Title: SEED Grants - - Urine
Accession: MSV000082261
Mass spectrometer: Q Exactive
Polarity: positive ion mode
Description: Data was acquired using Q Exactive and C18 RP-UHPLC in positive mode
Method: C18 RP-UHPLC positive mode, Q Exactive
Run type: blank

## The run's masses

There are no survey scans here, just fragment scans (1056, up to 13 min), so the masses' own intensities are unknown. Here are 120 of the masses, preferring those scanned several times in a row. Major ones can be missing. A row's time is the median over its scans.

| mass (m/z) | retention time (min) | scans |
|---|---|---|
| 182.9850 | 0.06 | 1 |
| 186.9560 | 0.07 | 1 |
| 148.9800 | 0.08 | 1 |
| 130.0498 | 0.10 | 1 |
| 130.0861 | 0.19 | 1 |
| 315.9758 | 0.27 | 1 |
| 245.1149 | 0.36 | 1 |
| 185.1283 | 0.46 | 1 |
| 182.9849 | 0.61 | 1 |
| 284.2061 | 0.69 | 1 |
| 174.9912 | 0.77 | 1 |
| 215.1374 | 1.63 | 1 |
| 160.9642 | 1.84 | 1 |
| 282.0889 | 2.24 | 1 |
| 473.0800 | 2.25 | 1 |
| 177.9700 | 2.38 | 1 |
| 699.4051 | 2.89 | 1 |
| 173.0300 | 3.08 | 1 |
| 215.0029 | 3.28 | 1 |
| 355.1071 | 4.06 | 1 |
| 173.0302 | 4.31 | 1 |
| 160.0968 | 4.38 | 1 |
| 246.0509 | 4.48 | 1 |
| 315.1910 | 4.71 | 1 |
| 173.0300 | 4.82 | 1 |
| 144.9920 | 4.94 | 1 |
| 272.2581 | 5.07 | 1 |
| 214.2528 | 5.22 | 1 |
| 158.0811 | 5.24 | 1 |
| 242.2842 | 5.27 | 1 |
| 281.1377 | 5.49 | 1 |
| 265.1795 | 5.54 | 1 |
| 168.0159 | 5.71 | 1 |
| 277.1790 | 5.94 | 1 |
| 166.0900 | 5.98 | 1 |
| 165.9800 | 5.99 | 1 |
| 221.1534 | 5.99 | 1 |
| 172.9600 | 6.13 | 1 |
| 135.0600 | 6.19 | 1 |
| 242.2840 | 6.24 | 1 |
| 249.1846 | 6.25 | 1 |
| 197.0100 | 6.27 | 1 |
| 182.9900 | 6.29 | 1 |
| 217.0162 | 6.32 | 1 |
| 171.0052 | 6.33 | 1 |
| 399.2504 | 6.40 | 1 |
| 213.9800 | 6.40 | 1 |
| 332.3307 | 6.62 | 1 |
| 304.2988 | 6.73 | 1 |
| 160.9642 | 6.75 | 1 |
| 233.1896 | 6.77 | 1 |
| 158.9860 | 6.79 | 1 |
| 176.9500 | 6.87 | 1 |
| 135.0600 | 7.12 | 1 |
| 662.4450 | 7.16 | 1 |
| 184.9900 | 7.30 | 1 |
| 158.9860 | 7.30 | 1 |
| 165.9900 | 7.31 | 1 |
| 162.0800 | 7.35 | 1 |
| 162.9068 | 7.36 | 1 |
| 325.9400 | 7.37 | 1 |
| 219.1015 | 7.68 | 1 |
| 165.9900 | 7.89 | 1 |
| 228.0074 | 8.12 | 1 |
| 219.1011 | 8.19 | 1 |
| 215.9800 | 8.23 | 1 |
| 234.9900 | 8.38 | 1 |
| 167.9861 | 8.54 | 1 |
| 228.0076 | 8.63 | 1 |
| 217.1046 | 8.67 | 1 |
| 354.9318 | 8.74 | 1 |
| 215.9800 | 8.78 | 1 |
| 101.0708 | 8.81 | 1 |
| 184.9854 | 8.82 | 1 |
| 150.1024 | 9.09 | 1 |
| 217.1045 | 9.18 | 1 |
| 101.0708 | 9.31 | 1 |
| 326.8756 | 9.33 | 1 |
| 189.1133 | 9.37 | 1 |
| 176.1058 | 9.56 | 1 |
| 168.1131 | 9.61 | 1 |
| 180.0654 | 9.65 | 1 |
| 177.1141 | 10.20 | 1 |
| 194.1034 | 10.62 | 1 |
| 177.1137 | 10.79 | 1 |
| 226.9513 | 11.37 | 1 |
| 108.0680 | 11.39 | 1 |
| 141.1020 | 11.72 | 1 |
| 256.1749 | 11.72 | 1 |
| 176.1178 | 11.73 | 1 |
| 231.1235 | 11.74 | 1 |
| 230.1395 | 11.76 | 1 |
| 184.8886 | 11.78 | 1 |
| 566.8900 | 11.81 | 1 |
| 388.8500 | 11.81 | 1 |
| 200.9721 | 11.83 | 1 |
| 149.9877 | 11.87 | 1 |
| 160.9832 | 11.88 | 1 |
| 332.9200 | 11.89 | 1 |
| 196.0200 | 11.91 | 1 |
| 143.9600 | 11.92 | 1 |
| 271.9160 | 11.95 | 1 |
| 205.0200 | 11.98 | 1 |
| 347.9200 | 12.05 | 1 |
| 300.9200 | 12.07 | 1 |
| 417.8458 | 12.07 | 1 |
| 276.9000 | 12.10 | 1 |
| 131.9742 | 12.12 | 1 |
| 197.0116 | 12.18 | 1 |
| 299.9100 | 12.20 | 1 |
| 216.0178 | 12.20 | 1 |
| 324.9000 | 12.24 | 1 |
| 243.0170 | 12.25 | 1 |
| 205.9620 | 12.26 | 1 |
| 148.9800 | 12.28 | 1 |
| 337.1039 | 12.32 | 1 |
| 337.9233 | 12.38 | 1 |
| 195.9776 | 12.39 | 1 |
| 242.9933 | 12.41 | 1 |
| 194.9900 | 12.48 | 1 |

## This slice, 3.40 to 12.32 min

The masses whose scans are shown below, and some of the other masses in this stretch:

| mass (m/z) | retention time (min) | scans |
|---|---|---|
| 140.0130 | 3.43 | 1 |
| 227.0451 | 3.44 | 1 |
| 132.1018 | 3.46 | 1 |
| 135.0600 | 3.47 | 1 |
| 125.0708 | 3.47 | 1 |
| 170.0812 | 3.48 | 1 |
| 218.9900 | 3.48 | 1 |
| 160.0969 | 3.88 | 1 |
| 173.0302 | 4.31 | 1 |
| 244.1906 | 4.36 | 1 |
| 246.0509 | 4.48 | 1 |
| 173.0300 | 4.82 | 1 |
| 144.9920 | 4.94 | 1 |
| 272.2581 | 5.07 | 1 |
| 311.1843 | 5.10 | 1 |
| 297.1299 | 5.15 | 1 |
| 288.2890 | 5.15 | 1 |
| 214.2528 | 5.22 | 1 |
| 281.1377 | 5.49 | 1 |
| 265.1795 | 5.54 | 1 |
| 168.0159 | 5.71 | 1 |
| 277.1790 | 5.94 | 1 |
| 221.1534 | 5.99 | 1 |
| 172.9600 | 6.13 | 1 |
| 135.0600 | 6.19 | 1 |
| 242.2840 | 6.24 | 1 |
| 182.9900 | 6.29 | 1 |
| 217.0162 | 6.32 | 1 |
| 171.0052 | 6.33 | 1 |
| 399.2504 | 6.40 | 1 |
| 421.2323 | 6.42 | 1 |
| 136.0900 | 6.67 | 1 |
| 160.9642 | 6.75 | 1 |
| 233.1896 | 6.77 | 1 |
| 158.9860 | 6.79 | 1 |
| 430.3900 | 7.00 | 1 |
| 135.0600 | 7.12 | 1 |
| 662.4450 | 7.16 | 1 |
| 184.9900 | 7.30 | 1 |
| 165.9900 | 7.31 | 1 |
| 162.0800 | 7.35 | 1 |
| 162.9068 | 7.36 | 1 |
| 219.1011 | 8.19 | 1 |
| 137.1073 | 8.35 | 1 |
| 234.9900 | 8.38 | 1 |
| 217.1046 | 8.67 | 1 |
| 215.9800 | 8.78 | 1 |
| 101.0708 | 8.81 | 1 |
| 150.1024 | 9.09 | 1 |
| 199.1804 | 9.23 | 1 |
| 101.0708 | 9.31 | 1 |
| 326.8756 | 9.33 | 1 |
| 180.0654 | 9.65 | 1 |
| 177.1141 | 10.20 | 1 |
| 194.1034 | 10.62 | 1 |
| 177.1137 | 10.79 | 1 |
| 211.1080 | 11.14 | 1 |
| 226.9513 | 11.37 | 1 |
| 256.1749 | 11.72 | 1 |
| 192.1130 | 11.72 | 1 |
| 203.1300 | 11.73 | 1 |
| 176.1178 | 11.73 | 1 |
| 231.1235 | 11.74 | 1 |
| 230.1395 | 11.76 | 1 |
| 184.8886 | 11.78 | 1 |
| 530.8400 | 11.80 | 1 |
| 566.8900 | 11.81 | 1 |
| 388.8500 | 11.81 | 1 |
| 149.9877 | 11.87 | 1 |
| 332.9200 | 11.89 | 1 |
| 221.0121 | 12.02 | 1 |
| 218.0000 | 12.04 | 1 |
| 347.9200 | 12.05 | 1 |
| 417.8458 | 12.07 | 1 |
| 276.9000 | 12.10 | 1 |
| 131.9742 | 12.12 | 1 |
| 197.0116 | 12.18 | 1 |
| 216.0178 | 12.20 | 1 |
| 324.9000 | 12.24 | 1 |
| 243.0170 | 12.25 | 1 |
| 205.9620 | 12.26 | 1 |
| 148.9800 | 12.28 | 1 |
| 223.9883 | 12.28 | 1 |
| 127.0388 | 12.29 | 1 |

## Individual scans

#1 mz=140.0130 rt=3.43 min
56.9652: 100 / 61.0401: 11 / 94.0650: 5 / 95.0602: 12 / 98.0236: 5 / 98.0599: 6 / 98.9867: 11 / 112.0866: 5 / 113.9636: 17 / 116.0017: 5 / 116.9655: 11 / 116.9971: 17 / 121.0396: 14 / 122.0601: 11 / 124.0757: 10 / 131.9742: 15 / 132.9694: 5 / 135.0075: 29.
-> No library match. Formula: undetermined.

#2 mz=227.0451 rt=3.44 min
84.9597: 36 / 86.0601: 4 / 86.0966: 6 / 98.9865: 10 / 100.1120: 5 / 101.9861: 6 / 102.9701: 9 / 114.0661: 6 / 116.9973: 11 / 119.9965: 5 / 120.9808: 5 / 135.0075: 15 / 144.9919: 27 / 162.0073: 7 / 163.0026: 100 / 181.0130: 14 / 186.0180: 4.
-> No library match. Formula: undetermined.

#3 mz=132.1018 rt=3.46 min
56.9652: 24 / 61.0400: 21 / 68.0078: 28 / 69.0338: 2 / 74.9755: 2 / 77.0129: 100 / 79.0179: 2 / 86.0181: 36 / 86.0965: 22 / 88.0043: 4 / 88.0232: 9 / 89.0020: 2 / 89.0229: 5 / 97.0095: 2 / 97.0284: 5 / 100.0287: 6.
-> Likely formula C6H13NO2 ([M+H]+, ion C6H14NO2+). Much of the strong signal is not assigned to this ion.

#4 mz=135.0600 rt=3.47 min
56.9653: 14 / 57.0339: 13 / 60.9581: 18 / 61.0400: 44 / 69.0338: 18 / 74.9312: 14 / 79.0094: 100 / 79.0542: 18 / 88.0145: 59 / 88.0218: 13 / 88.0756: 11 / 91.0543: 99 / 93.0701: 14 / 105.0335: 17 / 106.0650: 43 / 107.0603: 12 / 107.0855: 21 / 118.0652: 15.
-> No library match. Formula: undetermined. Fragments with one fitting formula: 88.0756 C4H10NO+, 57.0339 C3H5O+.

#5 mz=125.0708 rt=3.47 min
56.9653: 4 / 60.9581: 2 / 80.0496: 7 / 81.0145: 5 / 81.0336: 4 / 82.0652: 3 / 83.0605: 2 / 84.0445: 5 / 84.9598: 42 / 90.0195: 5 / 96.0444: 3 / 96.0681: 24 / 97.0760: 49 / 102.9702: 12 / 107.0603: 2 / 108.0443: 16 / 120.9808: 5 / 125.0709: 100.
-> Likely formula C6H8N2O ([M+H]+, ion C6H9N2O+). (p = 0.81).
Assigned peaks: 125.0709 = C6H9N2O+ (precursor); 108.0443 = C6H6NO+; 107.0603 = C6H7N2+; 97.0760 = C5H9N2+; 96.0444 = C5H6NO+; 84.0445 = C4H6NO+; 83.0605 = C4H7N2+; 82.0652 = C5H8N+; 81.0336 = C5H5O+; 80.0496 = C5H6N+

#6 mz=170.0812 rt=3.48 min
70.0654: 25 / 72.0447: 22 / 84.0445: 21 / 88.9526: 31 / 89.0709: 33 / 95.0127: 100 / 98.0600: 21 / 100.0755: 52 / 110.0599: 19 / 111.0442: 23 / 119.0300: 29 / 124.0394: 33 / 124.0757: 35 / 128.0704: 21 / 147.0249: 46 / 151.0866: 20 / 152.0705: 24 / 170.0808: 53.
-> Likely formula C8H11NO3 ([M+H]+, ion C8H12NO3+). (p = 0.81).
Assigned peaks: 170.0808 = C8H12NO3+ (precursor); 152.0705 = C8H10NO2+; 128.0704 = C6H10NO2+; 124.0757 = C7H10NO+; 124.0394 = C6H6NO2+; 111.0442 = C6H7O2+; 110.0599 = C6H8NO+; 100.0755 = C5H10NO+; 98.0600 = C5H8NO+; 95.0127 = C5H3O2+; 84.0445 = C4H6NO+; 72.0447 = C3H6NO+; 70.0654 = C4H8N+

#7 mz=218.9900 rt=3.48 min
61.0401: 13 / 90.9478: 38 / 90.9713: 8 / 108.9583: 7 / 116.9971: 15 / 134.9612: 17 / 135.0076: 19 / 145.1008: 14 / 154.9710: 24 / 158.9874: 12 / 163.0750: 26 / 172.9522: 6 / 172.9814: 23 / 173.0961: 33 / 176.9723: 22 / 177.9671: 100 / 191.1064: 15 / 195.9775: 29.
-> Likely inorganic or metal-containing ion. (p = 0.80)

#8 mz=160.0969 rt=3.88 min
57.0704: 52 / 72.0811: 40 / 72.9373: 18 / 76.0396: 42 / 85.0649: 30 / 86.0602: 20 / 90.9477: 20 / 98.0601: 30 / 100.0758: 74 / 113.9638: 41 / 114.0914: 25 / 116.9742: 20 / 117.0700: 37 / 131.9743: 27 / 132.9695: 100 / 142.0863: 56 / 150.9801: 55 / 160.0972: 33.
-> Likely formula C7H13NO3 ([M+H]+, ion C7H14NO3+). (p = 0.98).
Assigned peaks: 160.0972 = C7H14NO3+ (precursor); 142.0863 = C7H12NO2+; 114.0914 = C6H12NO+; 100.0758 = C5H10NO+; 98.0601 = C5H8NO+; 86.0602 = C4H8NO+; 85.0649 = C5H9O+; 76.0396 = C2H6NO2+; 72.0811 = C4H10N+; 57.0704 = C4H9+
Candidates for C7H13NO3 [M+H]+, with the chance of each: Gly-C5:0, CCCCC(=O)NCC(=O)O, p=0.08; Isovalerylglycine, CC(C)CC(=O)NCC(=O)O, p=0.04; 2-methylbutyrylglycine, CCC(C)C(=O)NCC(=O)O, p=0.03; none of these, p=0.85

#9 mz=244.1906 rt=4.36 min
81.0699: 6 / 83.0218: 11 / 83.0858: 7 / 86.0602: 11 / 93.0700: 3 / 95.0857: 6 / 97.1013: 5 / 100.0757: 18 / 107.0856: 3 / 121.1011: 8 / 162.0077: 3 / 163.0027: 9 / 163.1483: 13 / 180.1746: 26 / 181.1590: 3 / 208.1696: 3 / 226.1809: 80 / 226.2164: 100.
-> Likely formula C13H25NO3 ([M+H]+, ion C13H26NO3+). (p = 0.97).
Assigned peaks: 226.1809 = C13H24NO2+; 180.1746 = C12H22N+; 163.1483 = C12H19+; 121.1011 = C9H13+; 100.0757 = C5H10NO+; 97.1013 = C7H13+; 95.0857 = C7H11+; 86.0602 = C4H8NO+; 83.0858 = C6H11+; 81.0699 = C6H9+
Candidates for C13H25NO3 [M+H]+, with the chance of each: 13-amino-13-oxotridecanoic acid, NC(=O)CCCCCCCCCCCC(=O)O (in silico), p=0.09; N-Undecanoylglycine, CCCCCCCCCCC(=O)NCC(=O)O, p=0.05; none of these, p=0.86

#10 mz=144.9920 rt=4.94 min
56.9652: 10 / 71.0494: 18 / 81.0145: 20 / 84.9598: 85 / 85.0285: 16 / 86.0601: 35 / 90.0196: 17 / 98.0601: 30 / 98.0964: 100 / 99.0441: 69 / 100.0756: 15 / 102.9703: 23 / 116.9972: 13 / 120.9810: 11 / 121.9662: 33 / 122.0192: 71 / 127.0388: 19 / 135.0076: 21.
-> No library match. Formula: undetermined. Losses from the precursor: CO to 116.9972.

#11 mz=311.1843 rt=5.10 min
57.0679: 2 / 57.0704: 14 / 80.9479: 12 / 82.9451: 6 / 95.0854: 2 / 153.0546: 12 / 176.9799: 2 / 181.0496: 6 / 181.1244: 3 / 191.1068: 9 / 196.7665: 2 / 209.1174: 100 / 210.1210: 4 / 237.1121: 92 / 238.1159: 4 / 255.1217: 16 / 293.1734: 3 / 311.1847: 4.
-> Likely formula C17H26O5 ([M+H]+, ion C17H27O5+). (p = 0.82).
Assigned peaks: 311.1847 = C17H27O5+ (precursor); 255.1217 = C13H19O5+; 237.1121 = C13H17O4+; 209.1174 = C12H17O3+; 191.1068 = C12H15O2+; 181.0496 = C9H9O4+; 153.0546 = C8H9O3+; 57.0704 = C4H9+

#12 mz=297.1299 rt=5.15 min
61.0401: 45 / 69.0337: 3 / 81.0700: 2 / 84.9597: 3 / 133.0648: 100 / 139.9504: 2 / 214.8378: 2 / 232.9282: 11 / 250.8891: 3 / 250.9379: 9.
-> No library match. Formula: undetermined.

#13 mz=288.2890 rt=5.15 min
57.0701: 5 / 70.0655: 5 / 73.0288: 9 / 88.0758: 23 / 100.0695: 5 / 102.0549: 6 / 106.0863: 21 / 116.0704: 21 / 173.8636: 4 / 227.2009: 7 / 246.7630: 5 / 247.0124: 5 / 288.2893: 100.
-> Ion formula C17H38NO2+; adduct and structure open. (p = 0.92).
Assigned peaks: 288.2893 = C17H38NO2+ (precursor); 73.0288 = C3H5O2+; 57.0701 = C4H9+

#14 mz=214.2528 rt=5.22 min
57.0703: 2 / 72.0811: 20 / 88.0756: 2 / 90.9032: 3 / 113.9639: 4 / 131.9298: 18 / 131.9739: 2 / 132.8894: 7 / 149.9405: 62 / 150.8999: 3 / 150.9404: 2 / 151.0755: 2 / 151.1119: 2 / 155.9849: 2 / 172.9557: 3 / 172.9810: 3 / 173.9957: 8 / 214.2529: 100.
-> Ion formula probably C14H32N+.

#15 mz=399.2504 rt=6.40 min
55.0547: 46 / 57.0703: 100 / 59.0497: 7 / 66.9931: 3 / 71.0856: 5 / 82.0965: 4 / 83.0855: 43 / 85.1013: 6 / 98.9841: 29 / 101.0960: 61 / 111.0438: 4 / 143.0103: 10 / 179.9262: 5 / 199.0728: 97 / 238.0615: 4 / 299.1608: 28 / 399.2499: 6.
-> Ion formula C18H40O7P+; adduct and structure open. (p = 1.00). Class: Organic phosphoric acids and derivatives.
Assigned peaks: 399.2499 = C18H40O7P+ (precursor); 299.1608 = C12H28O6P+; 199.0728 = C6H16O5P+; 143.0103 = C2H8O5P+; 111.0438 = C6H7O2+; 101.0960 = C6H13O+; 98.9841 = H4O4P+; 85.1013 = C6H13+; 83.0855 = C6H11+; 71.0856 = C5H11+; 59.0497 = C3H7O+; 57.0703 = C4H9+; 55.0547 = C4H7+

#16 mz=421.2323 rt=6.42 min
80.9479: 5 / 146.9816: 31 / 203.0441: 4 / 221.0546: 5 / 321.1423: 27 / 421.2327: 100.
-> Likely Tri(butoxyethyl)phosphate, CCCCOCCOP(=O)(OCCOCCCC)OCCOCCCC (C18H39O7P, [M+Na]+). (p = 0.73). Class: Organic phosphoric acids and derivatives.
Assigned peaks: 421.2327 = C18H39NaO7P+ (precursor); 321.1423 = C12H27NaO6P+; 221.0546 = C6H15NaO5P+; 203.0441 = C6H13NaO4P+; 146.9816 = C2H5NaO4P+
Candidates for C18H39O7P [M+Na]+, with the chance of each: Tri(butoxyethyl)phosphate, CCCCOCCOP(=O)(OCCOCCCC)OCCOCCCC, p=0.73; tris[2-(2-methylpropoxy)ethyl] phosphate, CC(C)COCCOP(=O)(OCCOCC(C)C)OCCOCC(C)C, p=0.10; tris[2-[(2-methylpropan-2-yl)oxy]ethyl] phosphate, CC(C)(C)OCCOP(=O)(OCCOC(C)(C)C)OCCOC(C)(C)C, p=0.03; none of these, p=0.14

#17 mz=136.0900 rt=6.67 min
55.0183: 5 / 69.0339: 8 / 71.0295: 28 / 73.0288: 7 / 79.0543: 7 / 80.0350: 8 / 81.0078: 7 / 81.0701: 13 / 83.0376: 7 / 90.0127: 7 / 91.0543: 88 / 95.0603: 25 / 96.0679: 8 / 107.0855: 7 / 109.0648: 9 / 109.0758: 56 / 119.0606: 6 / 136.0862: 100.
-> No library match. Formula: undetermined. Fragments with one fitting formula: 109.0648 C7H9O+, 107.0855 C8H11+, 91.0543 C7H7+, 81.0701 C6H9+, 79.0543 C6H7+, 69.0339 C4H5O+.

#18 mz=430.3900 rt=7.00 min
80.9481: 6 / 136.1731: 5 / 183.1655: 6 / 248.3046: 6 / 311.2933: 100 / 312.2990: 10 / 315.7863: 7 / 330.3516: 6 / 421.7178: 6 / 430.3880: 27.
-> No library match. Tentative formulas, best first: C25H52NO4+ 0.25.

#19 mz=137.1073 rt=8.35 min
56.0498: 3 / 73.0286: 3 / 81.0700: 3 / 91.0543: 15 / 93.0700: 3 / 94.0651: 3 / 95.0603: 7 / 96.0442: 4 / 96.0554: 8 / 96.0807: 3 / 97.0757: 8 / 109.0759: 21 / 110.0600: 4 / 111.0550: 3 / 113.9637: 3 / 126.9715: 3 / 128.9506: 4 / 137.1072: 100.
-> Likely formula C8H12N2 ([M+H]+, ion C8H13N2+). (p = 0.94).
Assigned peaks: 137.1072 = C8H13N2+ (precursor); 109.0759 = C6H9N2+; 97.0757 = C5H9N2+; 96.0807 = C6H10N+; 95.0603 = C5H7N2+; 94.0651 = C6H8N+; 93.0700 = C7H9+; 91.0543 = C7H7+; 81.0700 = C6H9+; 56.0498 = C3H6N+
Candidates, with the chance of each: Milameline, CON=CC1=CCCN(C)C1 as [M+H-H2O]+, p=0.12; 6,7,8,9-tetrahydro-4H-pyrido[1,2-a]pyrimidine, C1=CN=C2CCCCN2C1 as [M+H]+, p=0.06; 2-methyl-3a,4,5,6-tetrahydro-1H-benzimidazole, CC1=NC2CCCC=C2N1 as [M+H]+, p=0.05; 1-azabicyclo[2.2.2]octane-4-carbonitrile, N#CC12CCN(CC1)CC2 as [M+H]+, p=0.03; none of these, p=0.74

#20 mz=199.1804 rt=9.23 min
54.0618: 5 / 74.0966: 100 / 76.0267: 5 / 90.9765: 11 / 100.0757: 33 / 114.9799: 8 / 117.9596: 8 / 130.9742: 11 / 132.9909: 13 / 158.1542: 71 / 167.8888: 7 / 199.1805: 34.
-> Ion formula C11H23N2O+; adduct and structure open. (p = 0.99). Class: Organic carbonic acids and derivatives.
Assigned peaks: 199.1805 = C11H23N2O+ (precursor); 158.1542 = C9H20NO+; 100.0757 = C5H10NO+; 74.0966 = C4H12N+

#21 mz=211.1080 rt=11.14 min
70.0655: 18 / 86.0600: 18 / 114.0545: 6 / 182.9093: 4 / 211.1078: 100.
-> Likely formula C10H14N2O3 ([M+H]+, ion C10H15N2O3+). (p = 0.71). Class: Carboxylic acids and derivatives.
Assigned peaks: 211.1078 = C10H15N2O3+ (precursor); 114.0545 = C5H8NO2+; 86.0600 = C4H8NO+; 70.0655 = C4H8N+
Candidates for C10H14N2O3 [M+H]+, with the chance of each: Cyclic-Pro-hyp, O=C1C2CC(O)CN2C(=O)C2CCCN12, p=0.35; NC1C=CCC2CCC(C(=O)O)N2C1=O, p=0.03; none of these, p=0.62

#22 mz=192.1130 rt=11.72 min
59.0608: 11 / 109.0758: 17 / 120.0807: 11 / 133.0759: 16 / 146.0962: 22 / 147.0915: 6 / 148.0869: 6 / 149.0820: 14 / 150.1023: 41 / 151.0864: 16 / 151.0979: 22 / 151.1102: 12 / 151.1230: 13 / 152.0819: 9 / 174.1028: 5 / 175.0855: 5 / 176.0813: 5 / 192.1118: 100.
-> Ion formula C10H14N3O+; adduct and structure open. (p = 0.93).
Assigned peaks: 192.1118 = C10H14N3O+ (precursor); 176.0813 = C9H10N3O+; 174.1028 = C10H12N3+; 152.0819 = C7H10N3O+; 151.1102 = C8H13N3+•; 151.0864 = C8H11N2O+; 150.1023 = C8H12N3+; 148.0869 = C8H10N3+; 147.0915 = C9H11N2+; 133.0759 = C8H9N2+; 120.0807 = C8H10N+; 109.0758 = C6H9N2+; 59.0608 = C2H7N2+

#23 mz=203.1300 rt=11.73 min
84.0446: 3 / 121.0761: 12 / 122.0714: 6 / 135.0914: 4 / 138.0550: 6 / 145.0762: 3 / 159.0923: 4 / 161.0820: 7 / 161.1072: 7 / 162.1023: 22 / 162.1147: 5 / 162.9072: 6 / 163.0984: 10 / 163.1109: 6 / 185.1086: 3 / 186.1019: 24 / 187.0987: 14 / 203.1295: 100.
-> Ion formula C11H15N4+; adduct and structure open. (p = 0.97).
Assigned peaks: 203.1295 = C11H15N4+ (precursor); 187.0987 = C10H11N4+; 186.1019 = C11H12N3+; 163.1109 = C9H13N3+•; 163.0984 = C8H11N4+; 162.1147 = C10H14N2+•; 162.1023 = C9H12N3+; 161.1072 = C10H13N2+; 161.0820 = C8H9N4+; 159.0923 = C10H11N2+; 145.0762 = C9H9N2+; 135.0914 = C8H11N2+; 122.0714 = C6H8N3+; 121.0761 = C7H9N2+

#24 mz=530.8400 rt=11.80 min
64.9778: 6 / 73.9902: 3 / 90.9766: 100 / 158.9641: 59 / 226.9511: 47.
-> Reads as salt cluster ion (C5H9O12Cl2Na7K+). (p = 0.85)

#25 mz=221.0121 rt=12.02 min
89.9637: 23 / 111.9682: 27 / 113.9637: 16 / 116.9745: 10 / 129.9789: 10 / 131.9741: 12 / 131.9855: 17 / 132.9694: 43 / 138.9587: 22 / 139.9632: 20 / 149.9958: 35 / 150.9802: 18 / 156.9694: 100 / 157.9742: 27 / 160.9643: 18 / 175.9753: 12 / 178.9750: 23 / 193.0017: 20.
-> Likely inorganic or metal-containing ion. (p = 0.80)

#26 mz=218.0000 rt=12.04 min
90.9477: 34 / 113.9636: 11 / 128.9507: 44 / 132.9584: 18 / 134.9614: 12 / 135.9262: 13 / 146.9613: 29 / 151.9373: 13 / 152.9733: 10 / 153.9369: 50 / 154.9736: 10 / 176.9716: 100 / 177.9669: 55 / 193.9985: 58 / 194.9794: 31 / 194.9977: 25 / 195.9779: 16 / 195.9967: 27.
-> Likely inorganic or metal-containing ion. (p = 0.80)

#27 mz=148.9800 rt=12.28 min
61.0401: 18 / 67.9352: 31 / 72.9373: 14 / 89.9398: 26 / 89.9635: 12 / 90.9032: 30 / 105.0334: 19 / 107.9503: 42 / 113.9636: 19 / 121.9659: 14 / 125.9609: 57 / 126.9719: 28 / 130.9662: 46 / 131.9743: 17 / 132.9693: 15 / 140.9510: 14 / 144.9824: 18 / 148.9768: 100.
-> Likely inorganic or metal-containing ion. (p = 0.80)

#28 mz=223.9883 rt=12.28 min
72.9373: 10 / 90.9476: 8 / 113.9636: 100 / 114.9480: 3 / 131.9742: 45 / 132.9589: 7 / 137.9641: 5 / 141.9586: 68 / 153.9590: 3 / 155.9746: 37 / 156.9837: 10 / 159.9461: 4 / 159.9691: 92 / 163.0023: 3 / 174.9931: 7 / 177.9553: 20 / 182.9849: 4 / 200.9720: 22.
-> Likely inorganic or metal-containing ion. (p = 0.80)

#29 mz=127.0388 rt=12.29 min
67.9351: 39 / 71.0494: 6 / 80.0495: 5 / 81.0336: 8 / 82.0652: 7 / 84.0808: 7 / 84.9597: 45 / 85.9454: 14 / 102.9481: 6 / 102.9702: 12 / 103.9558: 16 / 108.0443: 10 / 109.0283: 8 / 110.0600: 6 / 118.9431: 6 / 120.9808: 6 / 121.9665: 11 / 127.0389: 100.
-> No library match. Formula: undetermined. Losses from the precursor: H2O to 109.0283, CH2O2 to 81.0336. Fragments with one fitting formula: 109.0283 C6H5O2+, 81.0336 C5H5O+, 71.0494 C4H7O+.

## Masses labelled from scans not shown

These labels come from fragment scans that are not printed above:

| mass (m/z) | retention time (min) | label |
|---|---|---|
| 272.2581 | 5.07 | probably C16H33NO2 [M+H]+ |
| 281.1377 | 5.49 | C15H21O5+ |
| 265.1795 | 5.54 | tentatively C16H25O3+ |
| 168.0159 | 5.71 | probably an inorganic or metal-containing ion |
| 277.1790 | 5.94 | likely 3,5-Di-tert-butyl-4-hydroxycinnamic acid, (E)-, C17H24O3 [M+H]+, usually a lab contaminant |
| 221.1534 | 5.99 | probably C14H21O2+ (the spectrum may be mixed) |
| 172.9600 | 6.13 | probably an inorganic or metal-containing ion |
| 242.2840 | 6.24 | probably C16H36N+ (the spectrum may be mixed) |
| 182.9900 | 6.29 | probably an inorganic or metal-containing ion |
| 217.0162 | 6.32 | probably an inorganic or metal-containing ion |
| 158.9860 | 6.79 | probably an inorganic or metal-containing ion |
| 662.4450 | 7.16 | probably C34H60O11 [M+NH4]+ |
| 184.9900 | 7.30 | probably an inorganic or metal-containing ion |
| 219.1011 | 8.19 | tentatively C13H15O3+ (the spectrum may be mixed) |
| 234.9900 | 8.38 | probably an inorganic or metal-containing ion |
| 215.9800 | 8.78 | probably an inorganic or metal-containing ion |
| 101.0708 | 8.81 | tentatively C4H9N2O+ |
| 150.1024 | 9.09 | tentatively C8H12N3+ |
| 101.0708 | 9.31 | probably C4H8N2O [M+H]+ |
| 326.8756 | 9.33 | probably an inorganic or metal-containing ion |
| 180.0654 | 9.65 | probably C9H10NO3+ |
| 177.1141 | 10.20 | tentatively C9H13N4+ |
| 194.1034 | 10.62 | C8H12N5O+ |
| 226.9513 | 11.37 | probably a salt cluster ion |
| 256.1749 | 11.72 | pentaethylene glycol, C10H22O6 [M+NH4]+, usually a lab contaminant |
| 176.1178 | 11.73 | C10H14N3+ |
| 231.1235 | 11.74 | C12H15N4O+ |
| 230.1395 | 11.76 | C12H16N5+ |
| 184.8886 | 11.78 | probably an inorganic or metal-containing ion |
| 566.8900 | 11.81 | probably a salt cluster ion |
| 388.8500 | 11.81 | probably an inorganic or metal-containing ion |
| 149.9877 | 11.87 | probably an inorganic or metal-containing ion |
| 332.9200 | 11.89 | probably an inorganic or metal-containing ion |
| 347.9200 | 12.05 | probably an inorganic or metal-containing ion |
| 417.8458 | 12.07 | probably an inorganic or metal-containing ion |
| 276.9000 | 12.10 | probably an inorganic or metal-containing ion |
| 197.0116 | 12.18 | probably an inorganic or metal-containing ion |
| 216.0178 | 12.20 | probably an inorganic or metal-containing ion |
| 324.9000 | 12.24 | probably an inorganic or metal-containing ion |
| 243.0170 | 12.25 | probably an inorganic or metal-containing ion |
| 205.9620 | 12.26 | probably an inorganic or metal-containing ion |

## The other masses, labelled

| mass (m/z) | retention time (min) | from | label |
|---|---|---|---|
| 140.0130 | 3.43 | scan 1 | unknown |
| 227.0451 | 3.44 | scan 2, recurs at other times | unknown (perhaps background, or a peak's tail) |
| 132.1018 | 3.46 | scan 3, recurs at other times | probably C6H13NO2 [M+H]+ (the spectrum may be mixed) (perhaps background, or a peak's tail) |
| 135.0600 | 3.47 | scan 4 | unknown |
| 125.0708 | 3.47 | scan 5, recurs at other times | probably C6H8N2O [M+H]+ (perhaps background, or a peak's tail) |
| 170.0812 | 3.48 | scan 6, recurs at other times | probably C8H11NO3 [M+H]+ (perhaps background, or a peak's tail) |
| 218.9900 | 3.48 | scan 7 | probably an inorganic or metal-containing ion |
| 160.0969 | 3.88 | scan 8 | probably C7H13NO3 [M+H]+ |
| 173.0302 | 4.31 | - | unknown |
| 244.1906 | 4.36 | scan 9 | probably C13H25NO3 [M+H]+ |
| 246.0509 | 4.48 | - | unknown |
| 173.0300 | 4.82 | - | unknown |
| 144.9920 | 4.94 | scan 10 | unknown |
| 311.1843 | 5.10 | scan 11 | probably C17H26O5 [M+H]+ |
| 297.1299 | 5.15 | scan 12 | unknown |
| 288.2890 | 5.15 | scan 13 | C17H38NO2+ |
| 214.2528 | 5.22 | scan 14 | tentatively C14H32N+ |
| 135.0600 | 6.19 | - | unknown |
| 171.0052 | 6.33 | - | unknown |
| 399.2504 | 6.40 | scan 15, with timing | probably [M+H]+ of the molecule that gives 421.2323 (likely Tri(butoxyethyl)phosphate), usually a lab contaminant |
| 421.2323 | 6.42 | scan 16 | likely Tri(butoxyethyl)phosphate, C18H39O7P [M+Na]+, usually a lab contaminant |
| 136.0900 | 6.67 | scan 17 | unknown |
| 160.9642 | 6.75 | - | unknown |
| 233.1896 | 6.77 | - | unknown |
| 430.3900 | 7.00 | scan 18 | unknown |
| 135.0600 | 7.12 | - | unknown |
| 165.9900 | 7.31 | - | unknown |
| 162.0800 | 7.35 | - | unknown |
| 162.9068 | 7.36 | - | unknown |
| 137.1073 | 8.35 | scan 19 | probably C8H12N2 [M+H]+ |
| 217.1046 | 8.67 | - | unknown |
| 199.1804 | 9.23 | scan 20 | C11H23N2O+ |
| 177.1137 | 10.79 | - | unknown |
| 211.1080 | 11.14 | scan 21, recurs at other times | probably C10H14N2O3 [M+H]+ (perhaps background, or a peak's tail) |
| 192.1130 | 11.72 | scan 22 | C10H14N3O+ |
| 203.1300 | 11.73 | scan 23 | C11H15N4+ |
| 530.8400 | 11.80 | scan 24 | probably a salt cluster ion |
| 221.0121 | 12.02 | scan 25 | probably an inorganic or metal-containing ion |
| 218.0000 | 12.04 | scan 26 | probably an inorganic or metal-containing ion |
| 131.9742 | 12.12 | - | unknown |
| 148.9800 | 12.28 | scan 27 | probably an inorganic or metal-containing ion |
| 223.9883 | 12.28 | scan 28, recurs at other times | probably an inorganic or metal-containing ion (perhaps background, or a peak's tail) |
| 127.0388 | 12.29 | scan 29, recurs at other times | unknown (perhaps background, or a peak's tail) |

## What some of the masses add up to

- At 6.42 min, 2 masses probably come from one molecule, likely Tri(butoxyethyl)phosphate (C18H39O7P), usually a lab contaminant: 421.2323 [M+Na]+ and 399.2504 [M+H]+.